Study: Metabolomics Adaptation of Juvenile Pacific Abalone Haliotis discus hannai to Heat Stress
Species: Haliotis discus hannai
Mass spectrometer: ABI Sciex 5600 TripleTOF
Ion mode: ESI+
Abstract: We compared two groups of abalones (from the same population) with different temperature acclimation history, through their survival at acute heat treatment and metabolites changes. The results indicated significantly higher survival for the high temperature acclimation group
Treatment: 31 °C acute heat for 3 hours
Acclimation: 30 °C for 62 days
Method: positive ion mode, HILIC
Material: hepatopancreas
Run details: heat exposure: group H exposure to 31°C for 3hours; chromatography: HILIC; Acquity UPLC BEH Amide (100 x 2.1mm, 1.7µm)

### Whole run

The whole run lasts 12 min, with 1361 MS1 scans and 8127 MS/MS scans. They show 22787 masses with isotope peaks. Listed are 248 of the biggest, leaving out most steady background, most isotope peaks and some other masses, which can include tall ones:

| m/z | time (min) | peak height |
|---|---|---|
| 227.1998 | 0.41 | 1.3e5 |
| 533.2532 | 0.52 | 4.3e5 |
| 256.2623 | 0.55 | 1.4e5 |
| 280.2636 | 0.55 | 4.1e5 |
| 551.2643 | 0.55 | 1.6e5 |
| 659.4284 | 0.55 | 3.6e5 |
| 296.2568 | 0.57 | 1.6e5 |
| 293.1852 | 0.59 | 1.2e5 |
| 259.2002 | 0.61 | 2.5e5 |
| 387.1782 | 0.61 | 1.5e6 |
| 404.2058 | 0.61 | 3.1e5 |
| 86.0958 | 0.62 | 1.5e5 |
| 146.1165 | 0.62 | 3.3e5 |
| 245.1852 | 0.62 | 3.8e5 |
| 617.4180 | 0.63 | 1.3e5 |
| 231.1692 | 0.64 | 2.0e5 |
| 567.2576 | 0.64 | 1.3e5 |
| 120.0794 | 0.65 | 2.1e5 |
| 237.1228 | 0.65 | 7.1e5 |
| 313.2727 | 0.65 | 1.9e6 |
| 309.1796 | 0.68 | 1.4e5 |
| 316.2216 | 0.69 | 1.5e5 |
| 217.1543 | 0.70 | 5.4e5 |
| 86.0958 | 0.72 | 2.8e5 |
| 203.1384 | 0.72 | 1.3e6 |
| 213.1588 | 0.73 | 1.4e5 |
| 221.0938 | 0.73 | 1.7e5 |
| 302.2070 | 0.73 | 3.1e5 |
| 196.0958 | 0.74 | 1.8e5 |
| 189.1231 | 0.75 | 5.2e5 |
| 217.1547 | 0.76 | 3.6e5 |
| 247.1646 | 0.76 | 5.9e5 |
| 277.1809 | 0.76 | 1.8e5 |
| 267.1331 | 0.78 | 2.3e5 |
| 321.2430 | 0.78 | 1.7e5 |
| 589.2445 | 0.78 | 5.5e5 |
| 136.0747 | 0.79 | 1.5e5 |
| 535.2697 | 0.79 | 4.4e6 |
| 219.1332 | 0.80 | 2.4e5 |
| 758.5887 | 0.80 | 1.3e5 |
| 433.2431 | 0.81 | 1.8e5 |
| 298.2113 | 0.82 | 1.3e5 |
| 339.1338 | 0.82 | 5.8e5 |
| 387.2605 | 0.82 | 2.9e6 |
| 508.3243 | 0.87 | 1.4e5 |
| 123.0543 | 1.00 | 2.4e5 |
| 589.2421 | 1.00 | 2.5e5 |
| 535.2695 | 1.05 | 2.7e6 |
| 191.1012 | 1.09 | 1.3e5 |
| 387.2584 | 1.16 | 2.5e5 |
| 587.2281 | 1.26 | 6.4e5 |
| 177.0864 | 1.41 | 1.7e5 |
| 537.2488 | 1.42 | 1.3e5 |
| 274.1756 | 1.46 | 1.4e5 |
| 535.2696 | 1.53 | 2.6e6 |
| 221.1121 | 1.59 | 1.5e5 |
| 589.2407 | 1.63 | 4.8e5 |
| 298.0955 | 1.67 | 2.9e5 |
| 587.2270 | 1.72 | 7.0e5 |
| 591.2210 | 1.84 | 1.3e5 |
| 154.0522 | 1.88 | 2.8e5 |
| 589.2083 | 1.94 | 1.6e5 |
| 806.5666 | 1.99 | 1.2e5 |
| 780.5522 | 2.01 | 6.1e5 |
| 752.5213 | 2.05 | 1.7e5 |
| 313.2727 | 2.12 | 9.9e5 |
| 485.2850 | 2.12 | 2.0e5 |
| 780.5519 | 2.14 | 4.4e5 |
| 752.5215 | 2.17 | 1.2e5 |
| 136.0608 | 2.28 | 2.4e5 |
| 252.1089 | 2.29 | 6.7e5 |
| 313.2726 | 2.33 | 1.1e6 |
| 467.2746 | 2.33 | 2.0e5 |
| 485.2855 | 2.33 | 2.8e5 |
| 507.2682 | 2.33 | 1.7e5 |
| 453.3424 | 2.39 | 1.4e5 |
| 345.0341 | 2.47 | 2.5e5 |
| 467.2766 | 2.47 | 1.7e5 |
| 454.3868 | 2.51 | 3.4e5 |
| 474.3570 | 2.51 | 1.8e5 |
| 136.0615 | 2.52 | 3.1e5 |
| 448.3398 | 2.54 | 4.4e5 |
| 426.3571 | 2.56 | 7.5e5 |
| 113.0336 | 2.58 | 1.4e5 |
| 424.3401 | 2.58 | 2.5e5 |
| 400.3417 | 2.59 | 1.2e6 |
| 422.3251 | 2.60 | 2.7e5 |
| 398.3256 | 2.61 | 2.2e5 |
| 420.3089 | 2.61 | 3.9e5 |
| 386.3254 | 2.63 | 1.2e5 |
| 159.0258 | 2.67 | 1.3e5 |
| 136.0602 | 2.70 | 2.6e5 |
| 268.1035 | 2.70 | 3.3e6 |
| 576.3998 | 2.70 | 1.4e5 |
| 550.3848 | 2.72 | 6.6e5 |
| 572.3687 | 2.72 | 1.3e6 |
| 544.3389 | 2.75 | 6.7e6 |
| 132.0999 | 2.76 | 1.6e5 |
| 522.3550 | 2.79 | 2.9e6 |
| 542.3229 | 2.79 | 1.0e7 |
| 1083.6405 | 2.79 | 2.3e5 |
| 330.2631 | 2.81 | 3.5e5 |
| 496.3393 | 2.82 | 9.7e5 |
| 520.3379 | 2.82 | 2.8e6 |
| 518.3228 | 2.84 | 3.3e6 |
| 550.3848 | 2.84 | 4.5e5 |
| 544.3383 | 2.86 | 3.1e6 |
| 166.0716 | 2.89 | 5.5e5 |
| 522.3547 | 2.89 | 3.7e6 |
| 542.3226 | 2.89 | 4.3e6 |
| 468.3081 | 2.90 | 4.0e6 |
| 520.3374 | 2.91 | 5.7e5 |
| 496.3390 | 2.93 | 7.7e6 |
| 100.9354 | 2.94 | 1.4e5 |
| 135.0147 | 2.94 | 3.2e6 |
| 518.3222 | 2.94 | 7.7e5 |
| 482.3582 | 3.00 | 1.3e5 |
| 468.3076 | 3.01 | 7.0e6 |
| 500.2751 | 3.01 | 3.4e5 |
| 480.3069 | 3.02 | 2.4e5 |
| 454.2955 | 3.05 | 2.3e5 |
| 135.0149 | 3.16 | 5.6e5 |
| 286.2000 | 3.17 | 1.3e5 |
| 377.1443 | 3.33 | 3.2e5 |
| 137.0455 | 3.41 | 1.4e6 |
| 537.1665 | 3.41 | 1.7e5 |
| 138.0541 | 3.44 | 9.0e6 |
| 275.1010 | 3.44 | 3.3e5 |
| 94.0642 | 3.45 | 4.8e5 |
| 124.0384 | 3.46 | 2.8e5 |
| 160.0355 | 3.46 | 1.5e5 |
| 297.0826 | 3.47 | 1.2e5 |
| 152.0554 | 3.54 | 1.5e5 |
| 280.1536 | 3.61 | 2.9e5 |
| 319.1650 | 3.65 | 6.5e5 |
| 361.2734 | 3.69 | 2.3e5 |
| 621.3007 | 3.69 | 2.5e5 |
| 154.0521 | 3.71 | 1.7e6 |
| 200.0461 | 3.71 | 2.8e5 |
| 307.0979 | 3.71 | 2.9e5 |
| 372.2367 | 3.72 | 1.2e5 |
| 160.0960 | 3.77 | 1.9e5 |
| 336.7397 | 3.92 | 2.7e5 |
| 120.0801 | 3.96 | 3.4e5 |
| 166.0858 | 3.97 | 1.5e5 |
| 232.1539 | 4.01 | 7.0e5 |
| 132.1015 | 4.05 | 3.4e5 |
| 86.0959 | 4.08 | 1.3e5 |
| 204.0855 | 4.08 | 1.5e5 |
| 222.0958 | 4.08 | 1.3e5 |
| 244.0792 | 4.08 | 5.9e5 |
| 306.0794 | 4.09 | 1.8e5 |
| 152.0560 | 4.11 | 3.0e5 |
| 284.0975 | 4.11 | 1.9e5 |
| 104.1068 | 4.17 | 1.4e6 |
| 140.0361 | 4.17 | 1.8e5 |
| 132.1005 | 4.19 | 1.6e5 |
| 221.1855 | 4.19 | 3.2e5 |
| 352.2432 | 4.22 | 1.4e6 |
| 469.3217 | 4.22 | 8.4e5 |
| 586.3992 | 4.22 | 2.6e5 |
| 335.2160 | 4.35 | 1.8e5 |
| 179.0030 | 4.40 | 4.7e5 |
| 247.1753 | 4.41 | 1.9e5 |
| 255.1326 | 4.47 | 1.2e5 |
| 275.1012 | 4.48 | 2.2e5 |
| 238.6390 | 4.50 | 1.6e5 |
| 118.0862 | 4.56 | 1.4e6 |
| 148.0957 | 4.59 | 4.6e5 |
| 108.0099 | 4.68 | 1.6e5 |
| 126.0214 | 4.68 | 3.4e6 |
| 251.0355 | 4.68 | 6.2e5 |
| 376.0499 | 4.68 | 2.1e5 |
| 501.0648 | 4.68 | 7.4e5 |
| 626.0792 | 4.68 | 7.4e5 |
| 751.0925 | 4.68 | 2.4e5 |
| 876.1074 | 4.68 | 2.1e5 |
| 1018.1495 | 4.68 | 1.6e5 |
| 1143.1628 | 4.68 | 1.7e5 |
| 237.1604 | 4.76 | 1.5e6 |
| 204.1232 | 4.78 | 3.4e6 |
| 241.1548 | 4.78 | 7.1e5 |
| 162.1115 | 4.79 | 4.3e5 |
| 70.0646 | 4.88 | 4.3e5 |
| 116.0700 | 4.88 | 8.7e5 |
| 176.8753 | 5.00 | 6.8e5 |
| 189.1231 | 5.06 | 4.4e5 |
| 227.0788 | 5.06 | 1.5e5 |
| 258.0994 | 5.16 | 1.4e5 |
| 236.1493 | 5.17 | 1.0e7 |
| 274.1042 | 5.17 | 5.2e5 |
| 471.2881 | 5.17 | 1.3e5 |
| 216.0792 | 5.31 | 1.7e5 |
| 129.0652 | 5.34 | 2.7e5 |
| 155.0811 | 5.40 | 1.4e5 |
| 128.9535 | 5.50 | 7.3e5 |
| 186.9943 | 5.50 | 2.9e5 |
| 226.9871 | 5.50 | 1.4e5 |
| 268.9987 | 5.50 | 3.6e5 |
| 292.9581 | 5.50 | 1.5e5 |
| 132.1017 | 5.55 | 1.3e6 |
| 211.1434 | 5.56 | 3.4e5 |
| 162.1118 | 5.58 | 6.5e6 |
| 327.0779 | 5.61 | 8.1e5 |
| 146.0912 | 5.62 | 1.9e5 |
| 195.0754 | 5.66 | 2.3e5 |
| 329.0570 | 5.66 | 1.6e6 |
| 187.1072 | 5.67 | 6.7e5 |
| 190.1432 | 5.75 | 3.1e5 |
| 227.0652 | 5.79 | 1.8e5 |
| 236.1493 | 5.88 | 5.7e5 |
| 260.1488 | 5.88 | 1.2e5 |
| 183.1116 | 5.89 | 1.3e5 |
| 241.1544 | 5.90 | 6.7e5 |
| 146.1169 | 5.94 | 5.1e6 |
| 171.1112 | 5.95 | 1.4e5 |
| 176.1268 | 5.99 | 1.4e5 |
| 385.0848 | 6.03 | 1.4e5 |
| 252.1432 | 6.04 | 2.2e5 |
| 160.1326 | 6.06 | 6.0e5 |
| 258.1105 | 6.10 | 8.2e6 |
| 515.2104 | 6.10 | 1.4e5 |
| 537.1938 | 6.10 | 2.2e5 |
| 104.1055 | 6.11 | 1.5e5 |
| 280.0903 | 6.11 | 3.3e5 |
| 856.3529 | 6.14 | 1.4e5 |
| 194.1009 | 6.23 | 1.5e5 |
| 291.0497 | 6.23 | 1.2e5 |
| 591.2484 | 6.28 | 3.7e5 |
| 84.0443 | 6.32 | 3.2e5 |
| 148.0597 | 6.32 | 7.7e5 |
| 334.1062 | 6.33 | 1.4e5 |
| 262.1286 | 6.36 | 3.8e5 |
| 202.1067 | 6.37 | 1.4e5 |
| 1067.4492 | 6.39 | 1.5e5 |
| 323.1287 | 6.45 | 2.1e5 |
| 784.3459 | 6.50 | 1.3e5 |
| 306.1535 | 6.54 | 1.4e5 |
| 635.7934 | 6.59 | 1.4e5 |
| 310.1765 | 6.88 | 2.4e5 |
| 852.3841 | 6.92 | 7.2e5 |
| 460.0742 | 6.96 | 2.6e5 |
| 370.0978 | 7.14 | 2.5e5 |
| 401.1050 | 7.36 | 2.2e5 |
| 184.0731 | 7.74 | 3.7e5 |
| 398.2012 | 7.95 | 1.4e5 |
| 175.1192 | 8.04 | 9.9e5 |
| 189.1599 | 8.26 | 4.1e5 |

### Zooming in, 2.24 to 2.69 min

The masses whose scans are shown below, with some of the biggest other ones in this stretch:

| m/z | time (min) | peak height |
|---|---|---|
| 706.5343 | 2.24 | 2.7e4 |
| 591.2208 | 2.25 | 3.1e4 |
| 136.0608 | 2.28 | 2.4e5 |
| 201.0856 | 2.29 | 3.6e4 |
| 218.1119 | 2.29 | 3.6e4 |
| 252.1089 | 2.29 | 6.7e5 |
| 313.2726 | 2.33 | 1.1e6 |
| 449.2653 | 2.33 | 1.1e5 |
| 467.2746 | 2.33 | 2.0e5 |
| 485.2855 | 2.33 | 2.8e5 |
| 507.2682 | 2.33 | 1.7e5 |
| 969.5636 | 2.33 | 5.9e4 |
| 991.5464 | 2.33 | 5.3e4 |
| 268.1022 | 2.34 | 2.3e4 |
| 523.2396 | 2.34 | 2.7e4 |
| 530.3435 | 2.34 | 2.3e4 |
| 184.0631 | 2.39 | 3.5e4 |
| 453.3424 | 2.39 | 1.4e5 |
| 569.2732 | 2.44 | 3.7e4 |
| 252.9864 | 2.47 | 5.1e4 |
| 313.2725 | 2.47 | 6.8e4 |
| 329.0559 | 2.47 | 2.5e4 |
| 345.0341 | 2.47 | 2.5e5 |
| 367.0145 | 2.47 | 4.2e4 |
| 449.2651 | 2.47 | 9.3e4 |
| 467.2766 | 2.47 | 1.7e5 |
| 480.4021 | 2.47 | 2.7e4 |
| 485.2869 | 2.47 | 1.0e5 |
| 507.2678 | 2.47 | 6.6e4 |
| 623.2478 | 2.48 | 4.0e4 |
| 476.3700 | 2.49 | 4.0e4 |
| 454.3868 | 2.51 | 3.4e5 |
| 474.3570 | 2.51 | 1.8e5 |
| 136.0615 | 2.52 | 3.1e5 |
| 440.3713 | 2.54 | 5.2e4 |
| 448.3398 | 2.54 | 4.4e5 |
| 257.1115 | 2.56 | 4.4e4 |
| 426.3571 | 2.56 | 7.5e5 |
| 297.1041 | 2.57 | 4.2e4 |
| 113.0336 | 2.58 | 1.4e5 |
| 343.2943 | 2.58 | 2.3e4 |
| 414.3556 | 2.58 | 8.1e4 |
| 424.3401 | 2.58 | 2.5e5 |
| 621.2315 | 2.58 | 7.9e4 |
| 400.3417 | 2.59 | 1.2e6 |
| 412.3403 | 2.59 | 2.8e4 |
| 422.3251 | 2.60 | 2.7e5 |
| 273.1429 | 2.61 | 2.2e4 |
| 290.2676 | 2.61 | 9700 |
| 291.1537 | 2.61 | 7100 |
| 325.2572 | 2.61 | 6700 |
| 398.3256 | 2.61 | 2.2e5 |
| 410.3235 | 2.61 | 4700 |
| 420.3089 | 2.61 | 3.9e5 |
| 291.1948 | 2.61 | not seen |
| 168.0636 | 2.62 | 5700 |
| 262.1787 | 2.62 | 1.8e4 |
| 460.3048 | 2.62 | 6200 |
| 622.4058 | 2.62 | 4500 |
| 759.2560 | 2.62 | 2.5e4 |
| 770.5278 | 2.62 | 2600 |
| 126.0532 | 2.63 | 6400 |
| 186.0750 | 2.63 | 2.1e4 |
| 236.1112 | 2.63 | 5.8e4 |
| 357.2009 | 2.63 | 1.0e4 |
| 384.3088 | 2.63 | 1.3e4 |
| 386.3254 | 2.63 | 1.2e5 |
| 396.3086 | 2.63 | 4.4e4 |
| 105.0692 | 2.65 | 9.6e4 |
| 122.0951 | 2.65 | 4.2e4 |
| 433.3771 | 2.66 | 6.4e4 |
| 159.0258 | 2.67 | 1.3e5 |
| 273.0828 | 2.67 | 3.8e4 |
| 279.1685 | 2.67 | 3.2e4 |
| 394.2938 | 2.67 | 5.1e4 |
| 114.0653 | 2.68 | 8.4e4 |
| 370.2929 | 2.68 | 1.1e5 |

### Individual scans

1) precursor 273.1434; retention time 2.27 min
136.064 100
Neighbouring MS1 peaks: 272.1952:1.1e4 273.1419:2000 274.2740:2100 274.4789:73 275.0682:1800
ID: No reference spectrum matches. Ranked ion formulas (unconfirmed): C12H21N2O5+ 0.50. If right, neutral C12H20N2O5, [M+H]+.

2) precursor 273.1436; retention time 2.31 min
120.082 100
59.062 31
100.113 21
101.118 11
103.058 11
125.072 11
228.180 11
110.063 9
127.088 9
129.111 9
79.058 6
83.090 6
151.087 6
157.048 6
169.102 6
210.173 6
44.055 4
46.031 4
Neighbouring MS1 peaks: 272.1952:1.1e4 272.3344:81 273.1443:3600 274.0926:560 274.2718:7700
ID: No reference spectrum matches. Ranked ion formulas (unconfirmed): C12H21N2O5+ 0.17. Fragments with one fitting formula: 120.082 C8H10N+, 100.113 C6H14N+, 59.062 C2H7N2+.

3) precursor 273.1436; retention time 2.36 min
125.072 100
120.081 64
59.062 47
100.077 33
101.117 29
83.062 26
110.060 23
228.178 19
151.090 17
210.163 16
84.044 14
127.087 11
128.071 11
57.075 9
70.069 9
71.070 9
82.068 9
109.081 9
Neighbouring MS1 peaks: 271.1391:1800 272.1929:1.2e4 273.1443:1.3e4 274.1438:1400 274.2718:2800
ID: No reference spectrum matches. Ranked ion formulas (unconfirmed): C12H21N2O5+ 0.43. Precursor loses C6H10O4 to 127.087. Fragments with one fitting formula: 83.062 C4H7N2+, 59.062 C2H7N2+.

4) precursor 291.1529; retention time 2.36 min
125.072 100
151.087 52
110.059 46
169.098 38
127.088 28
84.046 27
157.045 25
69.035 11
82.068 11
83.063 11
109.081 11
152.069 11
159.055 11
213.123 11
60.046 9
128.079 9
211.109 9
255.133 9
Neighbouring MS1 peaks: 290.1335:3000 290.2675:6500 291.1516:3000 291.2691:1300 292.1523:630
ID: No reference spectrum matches. Formula: undetermined. Fragments with one fitting formula: 84.046 C4H6NO+, 69.035 C4H5O+, 60.046 C2H6NO+.

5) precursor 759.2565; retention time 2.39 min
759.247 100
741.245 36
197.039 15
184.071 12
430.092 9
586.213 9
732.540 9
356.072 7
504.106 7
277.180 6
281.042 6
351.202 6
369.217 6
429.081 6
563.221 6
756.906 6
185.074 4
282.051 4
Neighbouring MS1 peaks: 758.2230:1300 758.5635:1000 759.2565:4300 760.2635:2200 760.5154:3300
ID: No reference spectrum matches. Ranked ion formulas (unconfirmed): C43H39N2O11+ 0.17.

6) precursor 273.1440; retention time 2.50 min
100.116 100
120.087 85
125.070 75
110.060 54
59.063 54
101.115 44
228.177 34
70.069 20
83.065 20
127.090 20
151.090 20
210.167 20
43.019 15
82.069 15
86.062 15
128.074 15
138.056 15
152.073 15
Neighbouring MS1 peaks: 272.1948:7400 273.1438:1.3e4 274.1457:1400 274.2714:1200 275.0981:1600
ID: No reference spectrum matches. Formula: undetermined. Precursor loses C6H10O4 to 127.090. Fragments with one fitting formula: 86.062 C4H8NO+, 43.019 C2H3O+.

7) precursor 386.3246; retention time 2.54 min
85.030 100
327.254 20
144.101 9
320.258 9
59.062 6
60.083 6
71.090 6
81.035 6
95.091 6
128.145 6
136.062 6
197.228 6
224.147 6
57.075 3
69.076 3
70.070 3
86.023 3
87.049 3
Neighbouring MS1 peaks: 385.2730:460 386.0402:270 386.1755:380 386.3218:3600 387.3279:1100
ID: Best ion formula, uncertain: C22H44NO4+.
Annotated peaks: m/z 81.035 C5H5O+; m/z 85.030 C4H5O2+; m/z 128.145 C8H18N+; m/z 136.062 C4H10NO4+; m/z 197.228 C14H29+; m/z 320.258 C20H34NO2+; m/z 327.254 C19H35O4+ (loss of C3H9N)

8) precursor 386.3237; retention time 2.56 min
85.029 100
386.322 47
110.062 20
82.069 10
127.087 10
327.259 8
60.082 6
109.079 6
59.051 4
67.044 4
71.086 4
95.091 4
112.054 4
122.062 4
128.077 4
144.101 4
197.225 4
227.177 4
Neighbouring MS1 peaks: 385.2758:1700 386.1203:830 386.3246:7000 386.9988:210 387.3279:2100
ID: [M+H]+ of CAR 15:0, C22H43NO4 (rule-based lipid annotation).
Annotated peaks: m/z 59.051 C3H7O+; m/z 60.082 C3H10N+; m/z 71.086 C5H11+; m/z 85.029 C4H5O2+; m/z 110.062 C6H8NO+; m/z 122.062 C7H8NO+

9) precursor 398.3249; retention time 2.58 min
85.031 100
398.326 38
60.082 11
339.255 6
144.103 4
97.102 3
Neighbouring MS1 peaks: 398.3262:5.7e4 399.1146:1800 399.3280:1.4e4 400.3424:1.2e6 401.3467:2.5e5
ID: Best ion formula, uncertain: C23H44NO4+. Much of the strong signal is not assigned to this ion.

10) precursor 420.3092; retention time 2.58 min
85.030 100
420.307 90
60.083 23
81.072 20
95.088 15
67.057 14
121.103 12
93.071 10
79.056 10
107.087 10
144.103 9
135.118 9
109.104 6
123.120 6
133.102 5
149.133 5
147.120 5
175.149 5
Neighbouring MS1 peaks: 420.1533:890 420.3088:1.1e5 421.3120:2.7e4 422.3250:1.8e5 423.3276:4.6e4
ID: acylcarnitine; CAR 18:4; C25H41NO4; [M+H]+. The chain is known only by its carbons and double bonds.
Annotated peaks: m/z 79.056 C6H7+; m/z 81.072 C6H9+; m/z 85.030 C4H5O2+; m/z 93.071 C7H9+; m/z 107.087 C8H11+; m/z 121.103 C9H13+; m/z 133.102 C10H13+; m/z 135.118 C10H15+; m/z 144.103 C7H14NO2+; m/z 147.120 C11H15+; m/z 149.133 C11H17+; m/z 175.149 C13H19+

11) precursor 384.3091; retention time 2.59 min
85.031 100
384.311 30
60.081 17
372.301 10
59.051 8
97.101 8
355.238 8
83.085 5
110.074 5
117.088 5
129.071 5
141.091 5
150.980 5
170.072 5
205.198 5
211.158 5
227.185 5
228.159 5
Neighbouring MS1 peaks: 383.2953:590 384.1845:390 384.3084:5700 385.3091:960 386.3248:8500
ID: Best ion formula, uncertain: C22H42NO4+. Much of the strong signal is not assigned to this ion.

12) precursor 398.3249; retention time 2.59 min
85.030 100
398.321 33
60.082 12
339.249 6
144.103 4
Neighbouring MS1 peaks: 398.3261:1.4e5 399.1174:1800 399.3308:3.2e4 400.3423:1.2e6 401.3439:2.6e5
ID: Best ion formula, uncertain: C23H44NO4+.
Annotated peaks: m/z 60.082 C3H10N+; m/z 85.030 C4H5O2+

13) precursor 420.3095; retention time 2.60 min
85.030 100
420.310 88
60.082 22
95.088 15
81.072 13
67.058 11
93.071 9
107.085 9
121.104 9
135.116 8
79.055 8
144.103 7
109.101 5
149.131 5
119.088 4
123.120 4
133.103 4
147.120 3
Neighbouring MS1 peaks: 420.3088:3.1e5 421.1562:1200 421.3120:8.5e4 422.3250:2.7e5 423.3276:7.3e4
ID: A weak lead: CAR 16:1, C23H43NO4, [M+Na]+. This ion alone may not settle the call.
Annotated peaks: m/z 60.082 C3H10N+; m/z 79.055 C6H7+; m/z 81.072 C6H9+; m/z 85.030 C4H5O2+; m/z 93.071 C7H9+; m/z 109.101 C8H13+; m/z 144.103 C7H14NO2+; m/z 420.310 C23H43NNaO4+ (precursor)

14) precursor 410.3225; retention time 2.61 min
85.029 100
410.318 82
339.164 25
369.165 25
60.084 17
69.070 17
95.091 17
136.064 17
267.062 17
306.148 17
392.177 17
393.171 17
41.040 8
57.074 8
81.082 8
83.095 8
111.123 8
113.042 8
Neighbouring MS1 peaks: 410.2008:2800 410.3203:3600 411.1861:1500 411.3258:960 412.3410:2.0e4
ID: A weak lead: CAR 17:1;O, C24H45NO5, [M+H-H2O]+.

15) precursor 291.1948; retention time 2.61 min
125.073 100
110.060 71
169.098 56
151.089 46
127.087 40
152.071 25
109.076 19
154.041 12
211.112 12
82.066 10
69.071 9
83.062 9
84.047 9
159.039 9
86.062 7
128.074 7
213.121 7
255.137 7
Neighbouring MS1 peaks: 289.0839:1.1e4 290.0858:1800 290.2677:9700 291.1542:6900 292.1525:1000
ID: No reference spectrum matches. Formula: undetermined. Fragments with one fitting formula: 86.062 C4H8NO+, 83.062 C4H7N2+, 69.071 C5H9+.

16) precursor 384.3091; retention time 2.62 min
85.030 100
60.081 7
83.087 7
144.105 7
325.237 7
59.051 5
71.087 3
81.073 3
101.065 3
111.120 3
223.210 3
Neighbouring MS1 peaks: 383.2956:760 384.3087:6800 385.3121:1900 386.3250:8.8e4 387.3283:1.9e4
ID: CAR 15:1, C22H41NO4, [M+H]+; acylcarnitine by its class-specific fragments. The chain is known only by its carbons and double bonds.
Annotated peaks: m/z 59.051 C3H7O+; m/z 60.081 C3H10N+; m/z 83.087 C6H11+; m/z 85.030 C4H5O2+; m/z 325.237 C19H33O4+ (loss of C3H9N)

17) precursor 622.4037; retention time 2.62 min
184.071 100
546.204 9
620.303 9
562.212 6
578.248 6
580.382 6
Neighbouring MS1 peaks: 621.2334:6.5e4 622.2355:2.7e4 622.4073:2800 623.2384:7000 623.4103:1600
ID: Best ion formula, uncertain: C31H61NO9P+. The spectrum may be mixed.

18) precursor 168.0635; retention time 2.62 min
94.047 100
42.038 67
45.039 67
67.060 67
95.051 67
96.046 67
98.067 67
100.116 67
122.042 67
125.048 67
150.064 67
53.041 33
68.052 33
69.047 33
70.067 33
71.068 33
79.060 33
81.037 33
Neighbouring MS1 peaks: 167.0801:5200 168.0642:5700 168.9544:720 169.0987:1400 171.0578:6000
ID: Best ion formula, uncertain: C8H10NO3+. This ion alone may not settle the call. Much of the strong signal is not assigned to this ion.

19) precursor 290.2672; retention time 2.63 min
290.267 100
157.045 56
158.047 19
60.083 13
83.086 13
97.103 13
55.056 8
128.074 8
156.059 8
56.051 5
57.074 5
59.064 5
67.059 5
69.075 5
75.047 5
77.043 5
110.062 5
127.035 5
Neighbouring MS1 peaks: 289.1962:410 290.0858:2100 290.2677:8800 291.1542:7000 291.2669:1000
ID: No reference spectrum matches. Formula: undetermined. Fragments with one fitting formula: 83.086 C6H11+, 56.051 C3H6N+.

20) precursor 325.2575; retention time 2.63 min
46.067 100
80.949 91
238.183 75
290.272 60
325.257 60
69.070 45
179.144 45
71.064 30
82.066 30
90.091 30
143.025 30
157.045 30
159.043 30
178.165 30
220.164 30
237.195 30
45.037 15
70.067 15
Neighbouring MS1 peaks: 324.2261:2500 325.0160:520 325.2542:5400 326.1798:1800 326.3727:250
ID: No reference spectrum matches. Formula: undetermined. Fragments with one fitting formula: 90.091 C4H12NO+, 70.067 C4H8N+, 69.070 C5H9+, 46.067 C2H8N+.

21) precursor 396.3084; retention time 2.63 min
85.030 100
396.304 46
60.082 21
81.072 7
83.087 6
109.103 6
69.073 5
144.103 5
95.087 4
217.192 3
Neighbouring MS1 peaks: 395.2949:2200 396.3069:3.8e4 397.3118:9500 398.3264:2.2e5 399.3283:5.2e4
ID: Ion formula C23H42NO4+; adduct and structure open.
Annotated peaks: m/z 60.082 C3H10N+; m/z 81.072 C6H9+; m/z 83.087 C6H11+; m/z 85.030 C4H5O2+; m/z 95.087 C7H11+; m/z 109.103 C8H13+; m/z 144.103 C7H14NO2+

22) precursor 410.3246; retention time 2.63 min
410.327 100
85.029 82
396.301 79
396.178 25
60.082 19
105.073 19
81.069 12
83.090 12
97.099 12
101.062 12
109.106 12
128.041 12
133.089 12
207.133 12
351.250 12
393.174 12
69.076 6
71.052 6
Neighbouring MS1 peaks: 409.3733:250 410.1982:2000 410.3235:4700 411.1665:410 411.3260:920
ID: Best ion formula, uncertain: C24H44NO4+.

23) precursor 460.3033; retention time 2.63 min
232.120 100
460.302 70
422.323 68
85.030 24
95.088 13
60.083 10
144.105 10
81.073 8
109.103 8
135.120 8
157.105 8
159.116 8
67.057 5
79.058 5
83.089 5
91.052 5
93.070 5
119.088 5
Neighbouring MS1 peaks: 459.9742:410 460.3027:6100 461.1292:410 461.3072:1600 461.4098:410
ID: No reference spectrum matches. Formula: undetermined. Fragments with one fitting formula: 109.103 C8H13+, 85.030 C4H5O2+.

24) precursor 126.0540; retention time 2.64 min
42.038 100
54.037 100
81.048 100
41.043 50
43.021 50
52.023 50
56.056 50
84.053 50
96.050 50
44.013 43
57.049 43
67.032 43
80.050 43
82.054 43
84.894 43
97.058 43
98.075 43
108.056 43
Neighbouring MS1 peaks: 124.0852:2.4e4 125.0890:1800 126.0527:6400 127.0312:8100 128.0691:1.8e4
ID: Ion formula C6H8NO2+; adduct and structure open. May be an in-source fragment. Much of the strong signal is not assigned to this ion.

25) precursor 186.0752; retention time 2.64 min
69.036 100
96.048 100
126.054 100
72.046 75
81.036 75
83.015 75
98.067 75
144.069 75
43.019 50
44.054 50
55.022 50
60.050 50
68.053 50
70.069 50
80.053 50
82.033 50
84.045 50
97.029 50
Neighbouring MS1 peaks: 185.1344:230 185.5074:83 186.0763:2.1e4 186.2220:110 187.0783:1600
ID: Ion formula C8H12NO4+; adduct and structure open. May be an in-source fragment. Much of the strong signal is not assigned to this ion.

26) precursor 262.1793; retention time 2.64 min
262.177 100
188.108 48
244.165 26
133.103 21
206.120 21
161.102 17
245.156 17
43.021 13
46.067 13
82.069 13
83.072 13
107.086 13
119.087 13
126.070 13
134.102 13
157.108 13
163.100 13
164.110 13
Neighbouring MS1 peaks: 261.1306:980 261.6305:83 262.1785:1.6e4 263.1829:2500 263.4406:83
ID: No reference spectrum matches. Formula: undetermined. Precursor loses NH3 to 245.156, C4H8 to 206.120. Fragments with one fitting formula: 119.087 C9H11+, 107.086 C8H11+, 46.067 C2H8N+.

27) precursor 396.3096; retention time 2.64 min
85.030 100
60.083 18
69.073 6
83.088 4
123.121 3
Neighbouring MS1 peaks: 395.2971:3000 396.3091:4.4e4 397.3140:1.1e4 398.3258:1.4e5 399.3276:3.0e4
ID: Ion formula C23H42NO4+; adduct and structure open.
Annotated peaks: m/z 85.030 C4H5O2+

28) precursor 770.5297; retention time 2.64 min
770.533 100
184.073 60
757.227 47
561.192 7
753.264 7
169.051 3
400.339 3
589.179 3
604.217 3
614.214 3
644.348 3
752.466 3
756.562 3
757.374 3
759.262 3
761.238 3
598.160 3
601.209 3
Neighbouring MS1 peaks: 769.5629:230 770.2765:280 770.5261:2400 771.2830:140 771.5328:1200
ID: Best ion formula, uncertain: C42H77NO9P+.

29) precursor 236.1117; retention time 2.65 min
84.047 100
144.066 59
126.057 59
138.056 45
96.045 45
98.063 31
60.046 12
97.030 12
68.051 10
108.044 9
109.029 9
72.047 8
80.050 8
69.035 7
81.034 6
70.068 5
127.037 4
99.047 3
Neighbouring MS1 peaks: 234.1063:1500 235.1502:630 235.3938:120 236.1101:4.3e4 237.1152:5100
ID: Ion formula C9H18NO6+; adduct and structure open.
Annotated peaks: m/z 60.046 C2H6NO+; m/z 68.051 C4H6N+; m/z 69.035 C4H5O+; m/z 80.050 C5H6N+; m/z 81.034 C5H5O+; m/z 96.045 C5H6NO+; m/z 97.030 C5H5O2+; m/z 108.044 C6H6NO+; m/z 109.029 C6H5O2+; m/z 126.057 C6H8NO2+; m/z 138.056 C7H8NO2+; m/z 144.066 C6H10NO3+ (loss of C3H8O3)

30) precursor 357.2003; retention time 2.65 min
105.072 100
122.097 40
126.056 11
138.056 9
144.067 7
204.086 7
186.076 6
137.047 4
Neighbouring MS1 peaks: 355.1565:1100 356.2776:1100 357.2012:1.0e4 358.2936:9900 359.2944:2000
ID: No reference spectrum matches. Ranked ion formulas (unconfirmed): C17H29N2O6+ 0.31.

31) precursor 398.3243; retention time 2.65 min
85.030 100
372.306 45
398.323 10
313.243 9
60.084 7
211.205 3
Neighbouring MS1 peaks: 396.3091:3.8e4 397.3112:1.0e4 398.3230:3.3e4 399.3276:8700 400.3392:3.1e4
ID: Appears at about the same time as scan 13, and the two masses fit one molecule, C23H43NO4, as [M+Na]+ there and [M+H]+ here. acylcarnitine; CAR 16:1; C23H43NO4; [M+H]+.
Annotated peaks: m/z 85.030 C4H5O2+

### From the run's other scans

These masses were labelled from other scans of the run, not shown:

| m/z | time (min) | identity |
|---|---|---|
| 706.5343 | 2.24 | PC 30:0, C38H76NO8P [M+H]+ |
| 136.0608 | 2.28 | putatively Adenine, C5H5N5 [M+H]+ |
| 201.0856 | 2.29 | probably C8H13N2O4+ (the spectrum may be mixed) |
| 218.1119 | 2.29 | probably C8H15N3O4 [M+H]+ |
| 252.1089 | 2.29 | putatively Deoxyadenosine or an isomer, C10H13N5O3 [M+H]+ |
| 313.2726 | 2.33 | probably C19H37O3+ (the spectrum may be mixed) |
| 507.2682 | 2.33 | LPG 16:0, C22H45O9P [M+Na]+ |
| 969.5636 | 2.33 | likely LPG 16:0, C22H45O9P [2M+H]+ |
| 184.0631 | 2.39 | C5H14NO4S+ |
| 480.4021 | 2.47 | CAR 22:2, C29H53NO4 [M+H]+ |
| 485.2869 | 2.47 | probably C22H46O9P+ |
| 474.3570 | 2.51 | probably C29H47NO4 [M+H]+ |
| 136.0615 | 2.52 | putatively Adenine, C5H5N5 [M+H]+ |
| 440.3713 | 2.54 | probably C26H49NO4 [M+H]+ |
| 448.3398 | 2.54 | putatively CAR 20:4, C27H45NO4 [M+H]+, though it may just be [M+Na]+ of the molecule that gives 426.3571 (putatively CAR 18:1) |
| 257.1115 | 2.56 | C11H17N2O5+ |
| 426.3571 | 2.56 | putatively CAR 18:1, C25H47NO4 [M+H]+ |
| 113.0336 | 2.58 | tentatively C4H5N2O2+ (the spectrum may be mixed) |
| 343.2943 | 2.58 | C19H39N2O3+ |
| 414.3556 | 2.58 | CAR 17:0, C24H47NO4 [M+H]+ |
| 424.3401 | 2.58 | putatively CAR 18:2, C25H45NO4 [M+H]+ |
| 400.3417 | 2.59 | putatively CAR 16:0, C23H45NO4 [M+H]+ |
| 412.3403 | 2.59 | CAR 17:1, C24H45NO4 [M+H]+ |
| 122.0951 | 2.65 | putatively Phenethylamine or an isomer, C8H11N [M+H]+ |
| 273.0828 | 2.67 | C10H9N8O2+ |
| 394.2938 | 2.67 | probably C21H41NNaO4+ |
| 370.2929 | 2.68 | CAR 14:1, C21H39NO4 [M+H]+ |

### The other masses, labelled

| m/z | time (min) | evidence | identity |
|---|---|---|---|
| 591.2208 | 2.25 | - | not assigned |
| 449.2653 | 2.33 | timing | probably [M+H-2H2O]+ of the molecule that gives 969.5636 (likely LPG 16:0) |
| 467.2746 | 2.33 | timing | probably [M+H-H2O]+ of the molecule that gives 969.5636 (likely LPG 16:0) |
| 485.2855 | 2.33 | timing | probably [M+H]+ of the molecule that gives 507.2682 (LPG 16:0) |
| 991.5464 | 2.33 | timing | probably [2M+Na]+ of the molecule that gives 507.2682 (LPG 16:0) |
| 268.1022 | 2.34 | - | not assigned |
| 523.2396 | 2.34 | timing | probably [M+K]+ of the molecule that gives 507.2682 (LPG 16:0) |
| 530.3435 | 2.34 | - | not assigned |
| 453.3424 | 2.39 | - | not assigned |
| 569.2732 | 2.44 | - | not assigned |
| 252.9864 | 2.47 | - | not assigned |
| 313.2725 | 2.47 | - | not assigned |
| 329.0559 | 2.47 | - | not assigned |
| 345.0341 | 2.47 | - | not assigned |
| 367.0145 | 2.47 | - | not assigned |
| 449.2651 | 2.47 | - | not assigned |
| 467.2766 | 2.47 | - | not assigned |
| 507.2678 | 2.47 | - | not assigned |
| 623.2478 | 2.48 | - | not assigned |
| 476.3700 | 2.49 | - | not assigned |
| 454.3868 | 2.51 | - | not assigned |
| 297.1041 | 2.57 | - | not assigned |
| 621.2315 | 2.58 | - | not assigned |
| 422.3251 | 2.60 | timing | probably [M+Na]+ of the molecule that gives 400.3417 (putatively CAR 16:0) |
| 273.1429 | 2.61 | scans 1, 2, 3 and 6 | not assigned |
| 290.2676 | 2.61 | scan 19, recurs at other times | not assigned (perhaps background, or a peak's tail) |
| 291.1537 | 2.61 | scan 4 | not assigned |
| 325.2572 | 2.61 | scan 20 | not assigned |
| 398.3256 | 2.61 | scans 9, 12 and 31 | CAR 16:1, C23H43NO4 [M+H]+ |
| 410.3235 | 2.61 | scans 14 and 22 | tentatively CAR 17:1;O, C24H45NO5 [M+H-H2O]+ |
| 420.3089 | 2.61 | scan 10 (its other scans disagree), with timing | CAR 18:4, C25H41NO4 [M+H]+, though it may just be [M+Na]+ of the molecule that gives 398.3256 (CAR 16:1) |
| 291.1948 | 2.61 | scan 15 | not assigned |
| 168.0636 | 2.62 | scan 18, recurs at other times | tentatively C8H10NO3+ (the spectrum may be mixed) (perhaps background, or a peak's tail) |
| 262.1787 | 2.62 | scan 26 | not assigned |
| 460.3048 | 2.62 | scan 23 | not assigned |
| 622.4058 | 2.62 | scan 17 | tentatively C31H61NO9P+ (the spectrum may be mixed) |
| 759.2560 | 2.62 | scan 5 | not assigned |
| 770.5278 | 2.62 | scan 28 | tentatively C42H77NO9P+ |
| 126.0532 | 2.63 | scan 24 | probably C6H8NO2+ (the spectrum may be mixed) |
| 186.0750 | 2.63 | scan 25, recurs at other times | probably C8H12NO4+ (the spectrum may be mixed) (perhaps background, or a peak's tail) |
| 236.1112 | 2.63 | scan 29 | C9H18NO6+ |
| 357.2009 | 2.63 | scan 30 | not assigned |
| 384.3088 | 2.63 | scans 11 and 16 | CAR 15:1, C22H41NO4 [M+H]+ |
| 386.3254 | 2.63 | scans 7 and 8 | CAR 15:0, C22H43NO4 [M+H]+ |
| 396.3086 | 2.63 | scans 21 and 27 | C23H42NO4+ |
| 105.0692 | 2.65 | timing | probably [M+H-NH3]+ of the molecule that gives 122.0951 (putatively Phenethylamine or an isomer) |
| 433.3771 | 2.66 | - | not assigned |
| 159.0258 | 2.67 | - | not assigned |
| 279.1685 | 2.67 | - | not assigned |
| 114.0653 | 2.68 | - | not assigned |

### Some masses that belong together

- At 2.33 min, 4 masses probably come from one molecule, LPG 16:0 (C22H45O9P): 507.2682 [M+Na]+, 485.2855 [M+H]+, 523.2396 [M+K]+ and 991.5464 [2M+Na]+.
- At 2.33 min, 3 masses probably come from one molecule, likely LPG 16:0 (C22H45O9P): 969.5636 [2M+H]+, 467.2746 [M+H-H2O]+ and 449.2653 [M+H-2H2O]+.
- At 2.59 min, 2 masses probably come from one molecule, putatively CAR 16:0 (C23H45NO4): 400.3417 [M+H]+ and 422.3251 [M+Na]+.
- At 2.65 min, 2 masses probably come from one molecule, putatively Phenethylamine or an isomer (C8H11N): 122.0951 [M+H]+ and 105.0692 [M+H-NH3]+.